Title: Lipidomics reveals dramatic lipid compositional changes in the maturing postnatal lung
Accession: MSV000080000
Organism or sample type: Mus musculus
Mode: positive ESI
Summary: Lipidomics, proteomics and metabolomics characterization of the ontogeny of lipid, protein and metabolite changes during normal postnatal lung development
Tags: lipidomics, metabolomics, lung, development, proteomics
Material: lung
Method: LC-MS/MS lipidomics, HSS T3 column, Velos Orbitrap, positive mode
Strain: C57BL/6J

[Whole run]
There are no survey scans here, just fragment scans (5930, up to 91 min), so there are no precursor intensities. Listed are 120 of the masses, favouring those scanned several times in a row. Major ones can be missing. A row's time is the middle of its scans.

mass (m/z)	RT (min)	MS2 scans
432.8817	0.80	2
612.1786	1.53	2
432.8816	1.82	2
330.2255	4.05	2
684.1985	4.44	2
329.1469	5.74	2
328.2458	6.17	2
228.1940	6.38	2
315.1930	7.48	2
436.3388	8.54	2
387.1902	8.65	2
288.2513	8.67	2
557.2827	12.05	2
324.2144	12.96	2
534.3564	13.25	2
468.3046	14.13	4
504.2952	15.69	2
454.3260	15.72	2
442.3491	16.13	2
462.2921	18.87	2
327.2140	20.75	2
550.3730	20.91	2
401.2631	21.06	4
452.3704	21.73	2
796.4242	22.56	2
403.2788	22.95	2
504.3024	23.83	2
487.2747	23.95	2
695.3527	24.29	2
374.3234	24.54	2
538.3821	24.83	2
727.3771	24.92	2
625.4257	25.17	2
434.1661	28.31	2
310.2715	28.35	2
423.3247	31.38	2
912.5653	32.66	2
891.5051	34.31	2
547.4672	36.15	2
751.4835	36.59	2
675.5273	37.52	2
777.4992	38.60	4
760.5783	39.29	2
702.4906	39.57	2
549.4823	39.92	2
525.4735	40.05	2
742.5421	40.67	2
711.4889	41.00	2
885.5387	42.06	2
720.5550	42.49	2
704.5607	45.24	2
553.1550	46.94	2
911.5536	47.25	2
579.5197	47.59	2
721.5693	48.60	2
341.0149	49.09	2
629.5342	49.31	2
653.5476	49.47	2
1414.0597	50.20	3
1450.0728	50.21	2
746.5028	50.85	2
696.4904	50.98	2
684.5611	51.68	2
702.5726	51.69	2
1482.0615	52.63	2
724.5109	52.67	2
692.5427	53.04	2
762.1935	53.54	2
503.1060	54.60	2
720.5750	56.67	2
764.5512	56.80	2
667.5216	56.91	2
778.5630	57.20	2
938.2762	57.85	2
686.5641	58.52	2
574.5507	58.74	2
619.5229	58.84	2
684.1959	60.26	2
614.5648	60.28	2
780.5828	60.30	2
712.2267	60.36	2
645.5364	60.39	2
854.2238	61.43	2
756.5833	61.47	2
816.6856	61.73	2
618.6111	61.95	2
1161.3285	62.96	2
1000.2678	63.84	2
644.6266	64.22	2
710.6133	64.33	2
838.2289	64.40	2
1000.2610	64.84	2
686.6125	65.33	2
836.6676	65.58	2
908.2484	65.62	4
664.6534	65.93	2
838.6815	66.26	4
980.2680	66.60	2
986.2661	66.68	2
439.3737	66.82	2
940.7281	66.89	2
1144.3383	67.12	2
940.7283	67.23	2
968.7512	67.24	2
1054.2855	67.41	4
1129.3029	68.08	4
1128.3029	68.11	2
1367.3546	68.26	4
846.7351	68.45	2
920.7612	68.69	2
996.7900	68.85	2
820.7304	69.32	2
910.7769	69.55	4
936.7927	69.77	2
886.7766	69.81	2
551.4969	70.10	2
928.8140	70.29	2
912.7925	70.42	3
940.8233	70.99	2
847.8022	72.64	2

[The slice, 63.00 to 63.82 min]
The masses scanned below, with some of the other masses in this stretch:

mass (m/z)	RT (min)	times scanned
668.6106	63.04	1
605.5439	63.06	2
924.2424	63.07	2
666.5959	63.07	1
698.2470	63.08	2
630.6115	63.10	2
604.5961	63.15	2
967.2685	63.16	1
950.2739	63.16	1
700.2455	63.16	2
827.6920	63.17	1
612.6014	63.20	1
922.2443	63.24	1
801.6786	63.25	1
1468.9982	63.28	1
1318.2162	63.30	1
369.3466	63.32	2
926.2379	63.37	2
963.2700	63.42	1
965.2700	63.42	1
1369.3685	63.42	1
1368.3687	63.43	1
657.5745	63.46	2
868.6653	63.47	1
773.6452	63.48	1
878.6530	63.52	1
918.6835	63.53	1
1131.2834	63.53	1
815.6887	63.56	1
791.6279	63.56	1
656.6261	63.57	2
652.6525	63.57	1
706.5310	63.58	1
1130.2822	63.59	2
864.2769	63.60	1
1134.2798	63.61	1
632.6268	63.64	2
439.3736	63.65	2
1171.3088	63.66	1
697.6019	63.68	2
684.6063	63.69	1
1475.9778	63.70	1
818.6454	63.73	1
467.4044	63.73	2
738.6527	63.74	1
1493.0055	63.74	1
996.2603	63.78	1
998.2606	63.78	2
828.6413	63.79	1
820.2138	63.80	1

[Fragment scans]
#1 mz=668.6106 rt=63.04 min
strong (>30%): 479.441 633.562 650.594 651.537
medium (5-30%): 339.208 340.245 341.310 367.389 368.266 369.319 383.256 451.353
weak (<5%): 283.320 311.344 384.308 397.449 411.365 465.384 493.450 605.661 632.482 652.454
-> Best ion formula, uncertain: C41H82NO5+. A better scan would help confirm this.

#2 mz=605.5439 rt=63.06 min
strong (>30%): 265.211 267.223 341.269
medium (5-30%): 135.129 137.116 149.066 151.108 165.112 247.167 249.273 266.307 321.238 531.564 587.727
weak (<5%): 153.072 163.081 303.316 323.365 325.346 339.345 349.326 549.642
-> Ion formula C39H73O4+; adduct and structure open. A better scan would help confirm this.

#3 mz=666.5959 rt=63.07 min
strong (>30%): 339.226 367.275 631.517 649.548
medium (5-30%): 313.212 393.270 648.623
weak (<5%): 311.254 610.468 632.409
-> Ion formula C41H80NO5+; adduct and structure open. A better scan would help confirm this. Some main peaks are unassigned, so the spectrum may be mixed.

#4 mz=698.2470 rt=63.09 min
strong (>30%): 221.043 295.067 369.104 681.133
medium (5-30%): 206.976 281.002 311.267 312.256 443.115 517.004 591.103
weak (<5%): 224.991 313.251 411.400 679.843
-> Reads as siloxane background ion. A better scan would help confirm this.

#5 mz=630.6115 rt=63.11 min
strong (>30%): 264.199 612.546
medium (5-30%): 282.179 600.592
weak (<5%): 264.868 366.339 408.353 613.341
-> Ion formula C42H80NO2+; adduct and structure open. A better scan would help confirm this. Some main peaks are unassigned, so the spectrum may be mixed.

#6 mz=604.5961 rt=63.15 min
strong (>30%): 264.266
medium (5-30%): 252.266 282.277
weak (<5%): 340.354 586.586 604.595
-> Fragments are those of a ceramide. Mass fits Cer 18:1;O2/22:0, C40H79NO3, as [M+H-H2O]+.

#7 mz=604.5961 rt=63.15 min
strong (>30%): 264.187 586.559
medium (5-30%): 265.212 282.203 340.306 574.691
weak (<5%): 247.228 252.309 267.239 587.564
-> Ion formula C40H78NO2+; adduct and structure open. A better scan would help confirm this. Some main peaks are unassigned, so the spectrum may be mixed.

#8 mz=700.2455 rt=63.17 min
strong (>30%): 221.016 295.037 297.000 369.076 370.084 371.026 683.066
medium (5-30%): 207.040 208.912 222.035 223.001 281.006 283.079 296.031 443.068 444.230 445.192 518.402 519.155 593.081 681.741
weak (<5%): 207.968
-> Reads as siloxane background ion. A better scan would help confirm this.

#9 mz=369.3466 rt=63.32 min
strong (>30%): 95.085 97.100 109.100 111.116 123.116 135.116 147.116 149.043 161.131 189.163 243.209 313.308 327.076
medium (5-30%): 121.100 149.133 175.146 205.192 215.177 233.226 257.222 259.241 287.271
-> Ranked ion formulas (unconfirmed): C27H45+ 0.26. Small ions: 161.131 C12H17+, 147.116 C11H15+, 135.116 C10H15+, 109.100 C8H13+, 95.085 C7H11+.

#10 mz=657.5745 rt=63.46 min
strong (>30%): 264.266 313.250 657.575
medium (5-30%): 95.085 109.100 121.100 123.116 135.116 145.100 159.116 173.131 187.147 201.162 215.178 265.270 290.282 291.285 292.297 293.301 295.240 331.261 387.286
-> Best ion formula, uncertain: C43H77O4+. A better scan would help confirm this.

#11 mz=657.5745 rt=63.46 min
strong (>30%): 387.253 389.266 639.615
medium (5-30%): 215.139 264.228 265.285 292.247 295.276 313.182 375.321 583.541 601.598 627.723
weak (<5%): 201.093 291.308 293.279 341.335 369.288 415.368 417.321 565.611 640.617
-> Best ion formula, uncertain: C43H77O4+. A better scan would help confirm this. Some main peaks are unassigned, so the spectrum may be mixed.

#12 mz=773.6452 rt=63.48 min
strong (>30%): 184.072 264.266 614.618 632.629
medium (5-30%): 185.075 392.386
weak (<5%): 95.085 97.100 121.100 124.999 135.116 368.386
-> Ion formula C44H90N2O6P+; adduct and structure open.

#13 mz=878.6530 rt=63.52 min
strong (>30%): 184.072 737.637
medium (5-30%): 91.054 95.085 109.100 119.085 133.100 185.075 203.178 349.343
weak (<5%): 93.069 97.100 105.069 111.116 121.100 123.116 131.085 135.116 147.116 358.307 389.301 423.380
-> Formula only (level 4): ion C51H93NO8P+; adduct uncertain.

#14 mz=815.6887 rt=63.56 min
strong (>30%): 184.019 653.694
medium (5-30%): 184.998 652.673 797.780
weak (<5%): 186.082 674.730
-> Best ion formula, uncertain: C47H96N2O6P+. A better scan would help confirm this.

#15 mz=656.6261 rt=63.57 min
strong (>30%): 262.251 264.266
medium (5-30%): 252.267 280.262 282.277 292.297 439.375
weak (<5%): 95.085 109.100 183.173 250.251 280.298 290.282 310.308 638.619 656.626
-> Fragments are those of a ceramide. Mass fits Cer 44:3;O2, C44H83NO3, as [M+H-H2O]+.

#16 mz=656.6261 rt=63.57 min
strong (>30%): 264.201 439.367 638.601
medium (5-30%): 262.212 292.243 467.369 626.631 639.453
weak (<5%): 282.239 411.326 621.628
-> Best ion formula, uncertain: C44H82NO2+. A better scan would help confirm this. Some main peaks are unassigned, so the spectrum may be mixed.

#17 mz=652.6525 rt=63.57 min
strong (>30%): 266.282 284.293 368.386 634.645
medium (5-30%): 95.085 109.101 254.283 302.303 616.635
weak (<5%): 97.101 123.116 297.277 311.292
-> Probably Cer 42:0;O2, C42H85NO3, as [M+H]+.

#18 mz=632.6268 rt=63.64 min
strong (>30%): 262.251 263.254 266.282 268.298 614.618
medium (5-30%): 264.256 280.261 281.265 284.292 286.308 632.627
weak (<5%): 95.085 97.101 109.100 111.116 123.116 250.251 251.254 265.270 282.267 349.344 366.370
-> Ion formula C42H82NO2+; adduct and structure open.

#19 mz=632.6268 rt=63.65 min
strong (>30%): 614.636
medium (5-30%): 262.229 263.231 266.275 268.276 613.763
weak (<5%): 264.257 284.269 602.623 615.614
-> Ion formula C42H82NO2+; adduct and structure open. A better scan would help confirm this. Some main peaks are unassigned, so the spectrum may be mixed.

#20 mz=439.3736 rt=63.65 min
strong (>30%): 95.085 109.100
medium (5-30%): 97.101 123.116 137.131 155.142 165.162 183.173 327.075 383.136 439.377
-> Best ion formula, uncertain: C27H51O4+. Likely class: Glycerolipids.

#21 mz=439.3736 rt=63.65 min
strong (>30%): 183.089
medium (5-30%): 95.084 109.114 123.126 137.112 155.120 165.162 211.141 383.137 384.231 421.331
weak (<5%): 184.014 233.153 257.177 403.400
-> Best ion formula, uncertain: C27H51O4+. A better scan would help confirm this. Some main peaks are unassigned, so the spectrum may be mixed.

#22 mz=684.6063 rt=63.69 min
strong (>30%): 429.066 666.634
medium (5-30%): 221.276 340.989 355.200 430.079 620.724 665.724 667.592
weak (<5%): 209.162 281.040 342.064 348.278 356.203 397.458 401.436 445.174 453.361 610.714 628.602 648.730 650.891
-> Best ion formula, uncertain: C41H82NO6+. Some main peaks are unassigned, so the spectrum may be mixed.

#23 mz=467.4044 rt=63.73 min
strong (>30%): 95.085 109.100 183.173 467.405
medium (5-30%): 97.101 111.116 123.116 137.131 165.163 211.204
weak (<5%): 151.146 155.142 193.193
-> Best ion formula, uncertain: C29H55O4+.

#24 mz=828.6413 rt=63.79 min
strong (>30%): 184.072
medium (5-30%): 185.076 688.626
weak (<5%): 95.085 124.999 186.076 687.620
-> Ion formula C47H91NO8P+; adduct and structure open.

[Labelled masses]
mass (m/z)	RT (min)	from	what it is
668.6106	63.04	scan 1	tentatively C41H82NO5+
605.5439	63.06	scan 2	probably C39H73O4+
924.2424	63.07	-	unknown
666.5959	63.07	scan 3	probably C41H80NO5+ (the spectrum may be mixed)
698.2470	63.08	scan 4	probably a siloxane background ion
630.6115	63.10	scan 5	probably C42H80NO2+ (the spectrum may be mixed)
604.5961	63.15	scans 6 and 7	Cer 18:1;O2/22:0, C40H79NO3 [M+H-H2O]+
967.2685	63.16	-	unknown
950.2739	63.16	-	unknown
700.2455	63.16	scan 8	probably a siloxane background ion
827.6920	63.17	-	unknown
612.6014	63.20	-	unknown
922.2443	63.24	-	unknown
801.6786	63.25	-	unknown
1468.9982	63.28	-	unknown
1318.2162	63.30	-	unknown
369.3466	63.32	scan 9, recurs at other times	unknown (perhaps background, or a peak's tail)
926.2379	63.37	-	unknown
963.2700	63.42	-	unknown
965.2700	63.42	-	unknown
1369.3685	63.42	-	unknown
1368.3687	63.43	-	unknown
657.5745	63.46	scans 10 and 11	tentatively C43H77O4+
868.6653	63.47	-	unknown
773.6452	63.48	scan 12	C44H90N2O6P+
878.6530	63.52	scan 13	C51H93NO8P+
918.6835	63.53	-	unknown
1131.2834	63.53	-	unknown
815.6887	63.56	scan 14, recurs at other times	tentatively C47H96N2O6P+ (perhaps background, or a peak's tail)
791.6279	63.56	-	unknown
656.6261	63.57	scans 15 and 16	Cer 44:3;O2, C44H83NO3 [M+H-H2O]+
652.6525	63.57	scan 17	likely Cer 42:0;O2, C42H85NO3 [M+H]+
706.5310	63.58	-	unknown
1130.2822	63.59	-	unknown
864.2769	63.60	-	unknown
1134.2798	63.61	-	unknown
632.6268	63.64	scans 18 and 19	C42H82NO2+
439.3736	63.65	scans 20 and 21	tentatively C27H51O4+
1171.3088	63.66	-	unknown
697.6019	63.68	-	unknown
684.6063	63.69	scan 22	tentatively C41H82NO6+ (the spectrum may be mixed)
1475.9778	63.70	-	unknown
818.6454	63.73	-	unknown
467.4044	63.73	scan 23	tentatively C29H55O4+
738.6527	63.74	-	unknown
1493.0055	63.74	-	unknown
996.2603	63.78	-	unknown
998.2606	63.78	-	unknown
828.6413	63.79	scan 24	C47H91NO8P+
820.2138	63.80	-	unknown